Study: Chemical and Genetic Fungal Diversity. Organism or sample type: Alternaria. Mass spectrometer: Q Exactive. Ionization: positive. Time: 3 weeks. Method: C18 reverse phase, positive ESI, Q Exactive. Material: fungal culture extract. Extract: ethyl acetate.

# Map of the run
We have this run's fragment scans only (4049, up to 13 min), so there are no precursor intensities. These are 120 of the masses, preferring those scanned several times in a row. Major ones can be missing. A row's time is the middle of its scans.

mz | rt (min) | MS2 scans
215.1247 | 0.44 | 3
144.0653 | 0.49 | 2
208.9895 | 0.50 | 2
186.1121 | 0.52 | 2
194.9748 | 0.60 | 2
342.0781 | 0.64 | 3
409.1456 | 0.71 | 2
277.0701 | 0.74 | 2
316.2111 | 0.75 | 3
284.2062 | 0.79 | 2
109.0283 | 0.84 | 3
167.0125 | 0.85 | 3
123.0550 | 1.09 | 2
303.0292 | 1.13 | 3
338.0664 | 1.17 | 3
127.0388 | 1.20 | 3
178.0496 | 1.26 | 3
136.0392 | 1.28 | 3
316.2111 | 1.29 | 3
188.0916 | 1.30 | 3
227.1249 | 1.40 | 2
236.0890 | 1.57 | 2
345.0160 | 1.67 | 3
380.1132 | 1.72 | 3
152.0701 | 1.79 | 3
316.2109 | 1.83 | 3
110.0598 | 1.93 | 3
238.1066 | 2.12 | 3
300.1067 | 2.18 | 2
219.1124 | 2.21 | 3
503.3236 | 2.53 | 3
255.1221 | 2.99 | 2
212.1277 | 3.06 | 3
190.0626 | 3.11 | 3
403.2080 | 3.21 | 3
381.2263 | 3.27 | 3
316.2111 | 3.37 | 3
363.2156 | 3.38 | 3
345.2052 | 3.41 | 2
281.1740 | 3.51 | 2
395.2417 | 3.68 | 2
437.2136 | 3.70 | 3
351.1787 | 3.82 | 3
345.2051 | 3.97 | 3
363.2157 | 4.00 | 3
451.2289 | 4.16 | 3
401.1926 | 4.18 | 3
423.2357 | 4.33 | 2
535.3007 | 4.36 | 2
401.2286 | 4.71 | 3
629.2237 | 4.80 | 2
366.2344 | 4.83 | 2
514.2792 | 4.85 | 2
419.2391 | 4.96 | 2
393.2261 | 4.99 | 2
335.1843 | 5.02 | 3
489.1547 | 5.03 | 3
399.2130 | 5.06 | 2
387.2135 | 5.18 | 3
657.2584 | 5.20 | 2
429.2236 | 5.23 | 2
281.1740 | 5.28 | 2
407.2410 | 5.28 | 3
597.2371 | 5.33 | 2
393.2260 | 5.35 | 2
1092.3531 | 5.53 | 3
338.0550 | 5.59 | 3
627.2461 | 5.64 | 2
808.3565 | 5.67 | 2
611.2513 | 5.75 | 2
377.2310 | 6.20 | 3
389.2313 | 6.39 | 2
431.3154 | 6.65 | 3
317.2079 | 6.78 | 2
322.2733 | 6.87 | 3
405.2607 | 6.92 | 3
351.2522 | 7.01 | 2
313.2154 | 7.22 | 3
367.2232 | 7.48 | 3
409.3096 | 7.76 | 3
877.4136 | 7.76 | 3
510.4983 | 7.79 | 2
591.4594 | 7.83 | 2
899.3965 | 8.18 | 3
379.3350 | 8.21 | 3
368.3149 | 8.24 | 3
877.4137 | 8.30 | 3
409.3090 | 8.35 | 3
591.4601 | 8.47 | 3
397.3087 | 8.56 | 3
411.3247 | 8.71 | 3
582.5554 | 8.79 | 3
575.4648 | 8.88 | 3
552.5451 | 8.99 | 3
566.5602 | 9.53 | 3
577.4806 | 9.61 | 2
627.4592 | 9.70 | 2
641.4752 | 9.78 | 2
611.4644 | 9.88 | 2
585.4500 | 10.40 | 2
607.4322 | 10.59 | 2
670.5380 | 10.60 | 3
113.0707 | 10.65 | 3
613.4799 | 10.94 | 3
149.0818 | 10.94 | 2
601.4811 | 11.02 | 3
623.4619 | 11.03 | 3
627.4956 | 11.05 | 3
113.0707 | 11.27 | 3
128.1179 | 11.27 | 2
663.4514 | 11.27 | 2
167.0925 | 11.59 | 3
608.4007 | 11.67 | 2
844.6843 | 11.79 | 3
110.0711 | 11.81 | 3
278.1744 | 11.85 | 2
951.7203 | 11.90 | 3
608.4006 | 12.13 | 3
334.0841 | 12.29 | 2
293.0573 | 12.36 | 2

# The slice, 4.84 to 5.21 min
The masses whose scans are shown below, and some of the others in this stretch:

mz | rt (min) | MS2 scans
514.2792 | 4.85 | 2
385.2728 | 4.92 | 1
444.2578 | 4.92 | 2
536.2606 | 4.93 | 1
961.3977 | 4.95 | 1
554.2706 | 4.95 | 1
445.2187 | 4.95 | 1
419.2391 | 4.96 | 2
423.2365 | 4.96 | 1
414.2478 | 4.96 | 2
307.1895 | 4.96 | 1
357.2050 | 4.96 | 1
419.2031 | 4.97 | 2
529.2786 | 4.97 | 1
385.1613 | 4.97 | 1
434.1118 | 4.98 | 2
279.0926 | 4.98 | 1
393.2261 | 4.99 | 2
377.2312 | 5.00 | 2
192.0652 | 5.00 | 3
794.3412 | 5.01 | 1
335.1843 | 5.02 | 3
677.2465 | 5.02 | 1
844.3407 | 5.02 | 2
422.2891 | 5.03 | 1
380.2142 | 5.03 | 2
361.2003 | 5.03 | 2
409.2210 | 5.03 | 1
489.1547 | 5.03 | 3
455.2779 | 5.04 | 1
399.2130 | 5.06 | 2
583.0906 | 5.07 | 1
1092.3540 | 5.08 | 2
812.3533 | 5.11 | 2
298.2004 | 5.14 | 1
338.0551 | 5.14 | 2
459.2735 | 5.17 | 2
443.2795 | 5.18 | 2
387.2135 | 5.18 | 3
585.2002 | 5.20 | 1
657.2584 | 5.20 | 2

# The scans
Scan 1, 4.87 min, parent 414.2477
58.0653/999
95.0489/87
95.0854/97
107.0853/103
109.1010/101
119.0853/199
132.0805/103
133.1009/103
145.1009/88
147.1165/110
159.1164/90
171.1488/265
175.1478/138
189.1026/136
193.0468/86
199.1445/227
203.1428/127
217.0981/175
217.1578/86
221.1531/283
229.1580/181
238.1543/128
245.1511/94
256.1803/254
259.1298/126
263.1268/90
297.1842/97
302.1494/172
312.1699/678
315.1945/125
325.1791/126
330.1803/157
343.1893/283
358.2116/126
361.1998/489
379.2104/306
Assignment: Composition C21H36NO7+; not identified further. Estimated probability 0.98.
Peak assignments: m/z 379.2104 C21H31O6+; m/z 361.1998 C21H29O5+; m/z 343.1893 C21H27O4+; m/z 325.1791 C21H25O3+; m/z 315.1945 C20H27O3+; m/z 297.1842 C20H25O2+; m/z 221.1531 C14H21O2+; m/z 217.1578 C15H21O+; m/z 203.1428 C14H19O+; m/z 175.1478 C13H19+; m/z 159.1164 C12H15+; m/z 147.1165 C11H15+; m/z 145.1009 C11H13+; m/z 133.1009 C10H13+; m/z 119.0853 C9H11+; m/z 109.1010 C8H13+; m/z 107.0853 C8H11+; m/z 95.0854 C7H11+; m/z 95.0489 C6H7O+

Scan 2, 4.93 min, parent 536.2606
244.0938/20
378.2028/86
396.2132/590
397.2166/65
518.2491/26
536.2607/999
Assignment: Ion C29H39NNaO7+, likely [M+Na]+ of C29H39NO7; structure open. Estimated probability 0.77.
Peak assignments: m/z 536.2607 precursor; m/z 518.2491 C29H37NNaO6+; m/z 396.2132 C22H31NNaO4+; m/z 378.2028 C22H29NNaO3+

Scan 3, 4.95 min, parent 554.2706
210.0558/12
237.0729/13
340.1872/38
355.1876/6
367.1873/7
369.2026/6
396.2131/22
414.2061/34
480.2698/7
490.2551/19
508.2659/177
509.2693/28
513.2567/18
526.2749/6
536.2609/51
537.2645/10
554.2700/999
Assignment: Ion formula probably C29H41NNaO8+. Estimated probability 0.54.
Peak assignments: m/z 554.2700 precursor; m/z 536.2609 C29H39NNaO7+; m/z 508.2659 C28H39NNaO6+; m/z 490.2551 C28H37NNaO5+; m/z 414.2061 C27H28NO3+; m/z 396.2131 C22H31NNaO4+; m/z 340.1872 C19H27NNaO3+; m/z 237.0729 C10H14NaO5+

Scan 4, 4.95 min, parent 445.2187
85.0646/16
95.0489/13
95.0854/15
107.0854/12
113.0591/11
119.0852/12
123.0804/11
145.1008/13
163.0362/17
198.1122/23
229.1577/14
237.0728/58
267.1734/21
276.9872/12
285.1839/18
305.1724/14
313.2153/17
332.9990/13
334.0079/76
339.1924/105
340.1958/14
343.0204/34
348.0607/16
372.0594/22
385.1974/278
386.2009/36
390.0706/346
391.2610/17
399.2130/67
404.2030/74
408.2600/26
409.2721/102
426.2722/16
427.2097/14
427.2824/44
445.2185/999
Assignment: Ion C23H34NaO7+, likely [M+Na]+ of C23H34O7; structure open.

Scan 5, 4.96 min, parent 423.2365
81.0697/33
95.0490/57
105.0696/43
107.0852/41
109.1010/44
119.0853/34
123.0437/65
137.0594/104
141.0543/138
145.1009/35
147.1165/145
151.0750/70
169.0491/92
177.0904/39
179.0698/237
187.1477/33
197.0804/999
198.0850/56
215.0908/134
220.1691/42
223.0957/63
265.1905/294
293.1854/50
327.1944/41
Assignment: Comes out with scan 4, and the two masses fit one molecule, C23H34O7, as [M+Na]+ there and [M+H]+ here. The ion is then C23H35O7+.
Peak assignments: m/z 327.1944 C21H27O3+; m/z 223.0957 C12H15O4+; m/z 215.0908 C10H15O5+; m/z 197.0804 C10H13O4+; m/z 179.0698 C10H11O3+; m/z 169.0491 C8H9O4+; m/z 151.0750 C9H11O2+; m/z 147.1165 C11H15+; m/z 141.0543 C7H9O3+; m/z 137.0594 C8H9O2+; m/z 123.0437 C7H7O2+; m/z 109.1010 C8H13+; m/z 107.0852 C8H11+; m/z 105.0696 C8H9+; m/z 95.0490 C6H7O+

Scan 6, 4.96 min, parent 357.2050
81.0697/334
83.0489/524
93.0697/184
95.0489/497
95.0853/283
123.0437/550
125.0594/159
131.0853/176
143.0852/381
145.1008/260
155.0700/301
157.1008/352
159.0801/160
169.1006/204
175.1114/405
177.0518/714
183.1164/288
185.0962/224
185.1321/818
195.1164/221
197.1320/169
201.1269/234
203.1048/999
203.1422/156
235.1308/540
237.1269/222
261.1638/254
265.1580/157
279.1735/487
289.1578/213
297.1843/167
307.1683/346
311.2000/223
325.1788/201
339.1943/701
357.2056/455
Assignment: Composition C22H29O4+; not identified further. Estimated probability 1.00.
Peak assignments: m/z 357.2056 precursor; m/z 339.1943 C22H27O3+; m/z 325.1788 C21H25O3+; m/z 311.2000 C21H27O2+; m/z 307.1683 C21H23O2+; m/z 297.1843 C20H25O2+; m/z 289.1578 C21H21O+; m/z 279.1735 C20H23O+; m/z 265.1580 C19H21O+; m/z 261.1638 C20H21+; m/z 237.1269 C17H17O+; m/z 203.1422 C14H19O+; m/z 201.1269 C14H17O+; m/z 197.1320 C15H17+; m/z 195.1164 C15H15+; m/z 185.1321 C14H17+; m/z 185.0962 C13H13O+; m/z 183.1164 C14H15+; m/z 175.1114 C12H15O+; m/z 169.1006 C13H13+; m/z 159.0801 C11H11O+; m/z 157.1008 C12H13+; m/z 155.0700 C8H11O3+; m/z 145.1008 C11H13+; m/z 143.0852 C11H11+; m/z 131.0853 C10H11+; m/z 125.0594 C7H9O2+; m/z 123.0437 C7H7O2+; m/z 95.0853 C7H11+; m/z 95.0489 C6H7O+; m/z 93.0697 C7H9+; m/z 83.0489 C5H7O+; m/z 81.0697 C6H9+

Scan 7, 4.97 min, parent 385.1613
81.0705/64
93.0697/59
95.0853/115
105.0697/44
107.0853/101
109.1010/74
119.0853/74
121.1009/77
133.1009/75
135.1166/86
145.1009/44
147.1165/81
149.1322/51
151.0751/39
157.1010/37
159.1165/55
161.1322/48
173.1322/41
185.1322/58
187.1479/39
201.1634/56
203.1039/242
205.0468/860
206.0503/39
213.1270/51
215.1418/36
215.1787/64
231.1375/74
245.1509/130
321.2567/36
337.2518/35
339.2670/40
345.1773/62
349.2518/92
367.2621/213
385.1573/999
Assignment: Fragments with one fitting formula: 161.1322 C12H17+, 159.1165 C12H15+, 149.1322 C11H17+, 147.1165 C11H15+, 145.1009 C11H13+, 135.1166 C10H15+, 133.1009 C10H13+, 119.0853 C9H11+, 109.1010 C8H13+, 107.0853 C8H11+, 105.0697 C8H9+, 95.0853 C7H11+, 93.0697 C7H9+. Formula candidates: C20H26NaO6+, score 0.14.

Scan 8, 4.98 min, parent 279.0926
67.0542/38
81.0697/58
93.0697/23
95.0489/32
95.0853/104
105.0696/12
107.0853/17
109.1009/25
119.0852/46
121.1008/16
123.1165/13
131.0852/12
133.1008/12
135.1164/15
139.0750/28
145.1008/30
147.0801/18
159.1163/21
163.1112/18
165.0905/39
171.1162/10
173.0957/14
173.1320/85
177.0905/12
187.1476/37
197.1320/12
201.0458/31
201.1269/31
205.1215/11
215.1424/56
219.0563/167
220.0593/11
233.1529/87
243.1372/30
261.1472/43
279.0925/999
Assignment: Composition C18H16OP+; not identified further.

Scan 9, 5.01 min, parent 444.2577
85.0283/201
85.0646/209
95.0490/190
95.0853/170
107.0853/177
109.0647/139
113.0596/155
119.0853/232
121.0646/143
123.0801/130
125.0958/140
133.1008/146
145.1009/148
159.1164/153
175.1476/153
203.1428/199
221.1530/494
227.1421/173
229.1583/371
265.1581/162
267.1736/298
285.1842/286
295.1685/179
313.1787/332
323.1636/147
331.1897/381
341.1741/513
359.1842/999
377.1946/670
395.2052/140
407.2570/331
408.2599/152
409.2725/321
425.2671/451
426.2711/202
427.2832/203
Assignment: Ion C22H38NO8+, likely [M+NH4]+ of C22H34O8; structure open. Estimated probability 0.79.
Peak assignments: m/z 395.2052 C21H31O7+; m/z 377.1946 C21H29O6+; m/z 359.1842 C21H27O5+; m/z 341.1741 C21H25O4+; m/z 331.1897 C20H27O4+; m/z 313.1787 C20H25O3+; m/z 295.1685 C20H23O2+; m/z 285.1842 C19H25O2+; m/z 267.1736 C19H23O+; m/z 265.1581 C19H21O+; m/z 229.1583 C16H21O+; m/z 227.1421 C16H19O+; m/z 221.1530 C14H21O2+; m/z 203.1428 C14H19O+; m/z 175.1476 C13H19+; m/z 159.1164 C12H15+; m/z 145.1009 C11H13+; m/z 133.1008 C10H13+; m/z 125.0958 C8H13O+; m/z 123.0801 C8H11O+; m/z 121.0646 C8H9O+; m/z 119.0853 C9H11+; m/z 113.0596 C6H9O2+; m/z 109.0647 C7H9O+; m/z 107.0853 C8H11+; m/z 95.0853 C7H11+; m/z 95.0490 C6H7O+; m/z 85.0646 C5H9O+; m/z 85.0283 C4H5O2+

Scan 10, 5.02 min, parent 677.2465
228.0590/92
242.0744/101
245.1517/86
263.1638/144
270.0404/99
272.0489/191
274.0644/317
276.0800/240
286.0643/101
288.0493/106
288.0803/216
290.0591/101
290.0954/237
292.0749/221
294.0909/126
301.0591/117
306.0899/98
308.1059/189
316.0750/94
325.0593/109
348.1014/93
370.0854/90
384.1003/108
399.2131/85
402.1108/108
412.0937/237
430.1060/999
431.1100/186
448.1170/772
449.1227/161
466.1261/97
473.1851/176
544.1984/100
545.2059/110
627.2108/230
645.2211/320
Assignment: Neutral losses: CH4O to 645.2211, C5H8O4 to 545.2059.

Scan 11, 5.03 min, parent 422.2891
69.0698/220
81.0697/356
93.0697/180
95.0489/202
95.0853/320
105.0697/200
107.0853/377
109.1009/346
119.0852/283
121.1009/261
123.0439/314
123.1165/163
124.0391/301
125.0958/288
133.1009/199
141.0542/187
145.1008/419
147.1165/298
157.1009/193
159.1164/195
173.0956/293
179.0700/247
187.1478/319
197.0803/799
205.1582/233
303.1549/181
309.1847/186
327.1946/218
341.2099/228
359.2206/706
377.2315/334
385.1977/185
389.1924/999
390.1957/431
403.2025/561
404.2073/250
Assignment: Ion formula probably C24H40NO5+. Estimated probability 0.82.
Peak assignments: m/z 377.2315 C22H33O5+; m/z 359.2206 C22H31O4+; m/z 341.2099 C22H29O3+; m/z 327.1946 C21H27O3+; m/z 309.1847 C21H25O2+; m/z 205.1582 C14H21O+; m/z 197.0803 C10H13O4+; m/z 187.1478 C14H19+; m/z 179.0700 C10H11O3+; m/z 173.0956 C12H13O+; m/z 159.1164 C12H15+; m/z 157.1009 C12H13+; m/z 147.1165 C11H15+; m/z 145.1008 C11H13+; m/z 141.0542 C7H9O3+; m/z 133.1009 C10H13+; m/z 125.0958 C8H13O+; m/z 124.0391 C6H6NO2+; m/z 123.1165 C9H15+; m/z 123.0439 C7H7O2+; m/z 119.0852 C9H11+; m/z 109.1009 C8H13+; m/z 107.0853 C8H11+; m/z 105.0697 C8H9+; m/z 95.0853 C7H11+; m/z 95.0489 C6H7O+; m/z 93.0697 C7H9+; m/z 81.0697 C6H9+; m/z 69.0698 C5H9+

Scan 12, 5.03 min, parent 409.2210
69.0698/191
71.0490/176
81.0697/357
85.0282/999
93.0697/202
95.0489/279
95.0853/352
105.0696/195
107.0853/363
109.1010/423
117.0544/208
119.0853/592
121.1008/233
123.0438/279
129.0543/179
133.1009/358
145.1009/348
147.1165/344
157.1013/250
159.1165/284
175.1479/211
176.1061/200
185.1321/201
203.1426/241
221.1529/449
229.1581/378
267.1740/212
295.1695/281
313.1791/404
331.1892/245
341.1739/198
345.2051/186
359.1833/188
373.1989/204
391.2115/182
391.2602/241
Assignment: Ion C22H33O7+, likely [M+H]+ of C22H32O7; structure open. Estimated probability 0.87.
Peak assignments: m/z 391.2115 C22H31O6+; m/z 373.1989 C22H29O5+; m/z 345.2051 C21H29O4+; m/z 341.1739 C21H25O4+; m/z 331.1892 C20H27O4+; m/z 313.1791 C20H25O3+; m/z 295.1695 C20H23O2+; m/z 267.1740 C19H23O+; m/z 229.1581 C16H21O+; m/z 221.1529 C14H21O2+; m/z 203.1426 C14H19O+; m/z 185.1321 C14H17+; m/z 175.1479 C13H19+; m/z 159.1165 C12H15+; m/z 157.1013 C12H13+; m/z 147.1165 C11H15+; m/z 145.1009 C11H13+; m/z 133.1009 C10H13+; m/z 129.0543 C6H9O3+; m/z 123.0438 C7H7O2+; m/z 119.0853 C9H11+; m/z 117.0544 C5H9O3+; m/z 109.1010 C8H13+; m/z 107.0853 C8H11+; m/z 105.0696 C8H9+; m/z 95.0853 C7H11+; m/z 95.0489 C6H7O+; m/z 93.0697 C7H9+; m/z 85.0282 C4H5O2+; m/z 81.0697 C6H9+; m/z 71.0490 C4H7O+; m/z 69.0698 C5H9+

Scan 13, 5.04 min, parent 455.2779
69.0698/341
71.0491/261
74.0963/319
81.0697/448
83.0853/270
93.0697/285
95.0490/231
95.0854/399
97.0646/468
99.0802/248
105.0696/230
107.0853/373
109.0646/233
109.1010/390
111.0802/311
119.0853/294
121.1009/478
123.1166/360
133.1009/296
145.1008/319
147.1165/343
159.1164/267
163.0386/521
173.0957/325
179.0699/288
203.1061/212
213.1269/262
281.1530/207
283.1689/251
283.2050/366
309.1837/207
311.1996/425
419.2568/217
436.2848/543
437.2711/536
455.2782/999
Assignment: Composition C28H39O5+; not identified further. Estimated probability 0.99.
Peak assignments: m/z 455.2782 precursor; m/z 419.2568 C28H35O3+; m/z 311.1996 C21H27O2+; m/z 309.1837 C21H25O2+; m/z 283.2050 C20H27O+; m/z 283.1689 C19H23O2+; m/z 281.1530 C19H21O2+; m/z 213.1269 C15H17O+; m/z 203.1061 C13H15O2+; m/z 179.0699 C10H11O3+; m/z 173.0957 C12H13O+; m/z 163.0386 C9H7O3+; m/z 159.1164 C12H15+; m/z 147.1165 C11H15+; m/z 145.1008 C11H13+; m/z 133.1009 C10H13+; m/z 123.1166 C9H15+; m/z 119.0853 C9H11+; m/z 111.0802 C7H11O+; m/z 109.1010 C8H13+; m/z 109.0646 C7H9O+; m/z 107.0853 C8H11+; m/z 105.0696 C8H9+; m/z 99.0802 C6H11O+; m/z 97.0646 C6H9O+; m/z 95.0854 C7H11+; m/z 95.0490 C6H7O+; m/z 93.0697 C7H9+; m/z 83.0853 C6H11+; m/z 81.0697 C6H9+; m/z 71.0491 C4H7O+; m/z 69.0698 C5H9+

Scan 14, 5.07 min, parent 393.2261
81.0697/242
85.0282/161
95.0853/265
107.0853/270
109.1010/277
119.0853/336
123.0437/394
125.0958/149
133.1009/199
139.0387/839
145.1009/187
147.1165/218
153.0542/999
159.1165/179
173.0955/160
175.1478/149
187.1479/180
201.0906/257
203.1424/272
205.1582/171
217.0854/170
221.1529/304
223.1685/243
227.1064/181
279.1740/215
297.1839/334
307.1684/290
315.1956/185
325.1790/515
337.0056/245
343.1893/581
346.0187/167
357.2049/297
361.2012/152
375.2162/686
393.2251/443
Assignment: Composition C22H33O6+; not identified further. Estimated probability 1.00.
Peak assignments: m/z 393.2251 precursor; m/z 375.2162 C22H31O5+; m/z 361.2012 C21H29O5+; m/z 357.2049 C22H29O4+; m/z 343.1893 C21H27O4+; m/z 325.1790 C21H25O3+; m/z 315.1956 C20H27O3+; m/z 307.1684 C21H23O2+; m/z 297.1839 C20H25O2+; m/z 279.1740 C20H23O+; m/z 223.1685 C14H23O2+; m/z 221.1529 C14H21O2+; m/z 217.0854 C13H13O3+; m/z 205.1582 C14H21O+; m/z 203.1424 C14H19O+; m/z 201.0906 C13H13O2+; m/z 187.1479 C14H19+; m/z 175.1478 C13H19+; m/z 173.0955 C12H13O+; m/z 159.1165 C12H15+; m/z 153.0542 C8H9O3+; m/z 147.1165 C11H15+; m/z 145.1009 C11H13+; m/z 139.0387 C7H7O3+; m/z 133.1009 C10H13+; m/z 125.0958 C8H13O+; m/z 123.0437 C7H7O2+; m/z 119.0853 C9H11+; m/z 109.1010 C8H13+; m/z 107.0853 C8H11+; m/z 95.0853 C7H11+; m/z 85.0282 C4H5O2+; m/z 81.0697 C6H9+

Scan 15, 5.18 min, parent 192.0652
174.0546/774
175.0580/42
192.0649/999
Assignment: Composition C10H10NO3+; not identified further. Estimated probability 1.00.
Peak assignments: m/z 192.0649 precursor; m/z 174.0546 C10H8NO2+

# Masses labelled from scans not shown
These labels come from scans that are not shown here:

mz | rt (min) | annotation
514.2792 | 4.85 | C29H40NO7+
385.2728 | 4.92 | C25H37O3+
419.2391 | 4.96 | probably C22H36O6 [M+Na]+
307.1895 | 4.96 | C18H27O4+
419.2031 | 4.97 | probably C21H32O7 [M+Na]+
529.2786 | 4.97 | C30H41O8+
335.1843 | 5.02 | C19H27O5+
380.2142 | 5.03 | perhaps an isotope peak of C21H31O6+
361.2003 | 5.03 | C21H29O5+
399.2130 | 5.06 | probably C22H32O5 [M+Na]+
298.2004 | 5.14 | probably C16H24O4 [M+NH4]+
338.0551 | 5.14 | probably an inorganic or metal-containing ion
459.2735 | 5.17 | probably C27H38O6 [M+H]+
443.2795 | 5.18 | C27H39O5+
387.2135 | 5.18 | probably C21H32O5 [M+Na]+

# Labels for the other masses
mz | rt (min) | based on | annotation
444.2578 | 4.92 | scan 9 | probably C22H34O8 [M+NH4]+
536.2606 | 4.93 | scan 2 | probably C29H39NO7 [M+Na]+
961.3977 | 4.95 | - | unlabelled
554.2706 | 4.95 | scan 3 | tentatively C29H41NNaO8+
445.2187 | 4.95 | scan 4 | probably C23H34O7 [M+Na]+
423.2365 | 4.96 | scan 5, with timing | probably [M+H]+ of the molecule that gives 445.2187 (C23H34O7)
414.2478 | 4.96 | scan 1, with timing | probably [M+NH4]+ of the molecule that gives 419.2031 (C21H32O7)
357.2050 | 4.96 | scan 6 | C22H29O4+
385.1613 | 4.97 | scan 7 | unlabelled
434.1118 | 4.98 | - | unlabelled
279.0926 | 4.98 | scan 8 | probably C18H16OP+
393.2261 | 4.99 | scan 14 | C22H33O6+
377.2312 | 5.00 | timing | probably [M+H]+ of the molecule that gives 399.2130 (C22H32O5)
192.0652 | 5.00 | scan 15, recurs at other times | C10H10NO3+ (perhaps background, or a peak's tail)
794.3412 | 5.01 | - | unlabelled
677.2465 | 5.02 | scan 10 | unlabelled
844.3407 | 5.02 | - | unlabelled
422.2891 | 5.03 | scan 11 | tentatively C24H40NO5+
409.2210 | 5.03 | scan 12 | probably C22H32O7 [M+H]+
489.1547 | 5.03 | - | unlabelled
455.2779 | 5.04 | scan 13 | C28H39O5+
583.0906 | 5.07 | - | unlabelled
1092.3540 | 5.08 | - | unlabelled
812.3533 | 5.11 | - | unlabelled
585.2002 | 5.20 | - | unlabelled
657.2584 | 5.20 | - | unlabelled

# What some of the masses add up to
- At 4.95 min, 2 masses probably come from one molecule, C23H34O7: 445.2187 [M+Na]+ and 423.2365 [M+H]+.
- At 4.97 min, 2 masses probably come from one molecule, C21H32O7: 419.2031 [M+Na]+ and 414.2478 [M+NH4]+.
- At 5.06 min, 2 masses probably come from one molecule, C22H32O5: 399.2130 [M+Na]+ and 377.2312 [M+H]+.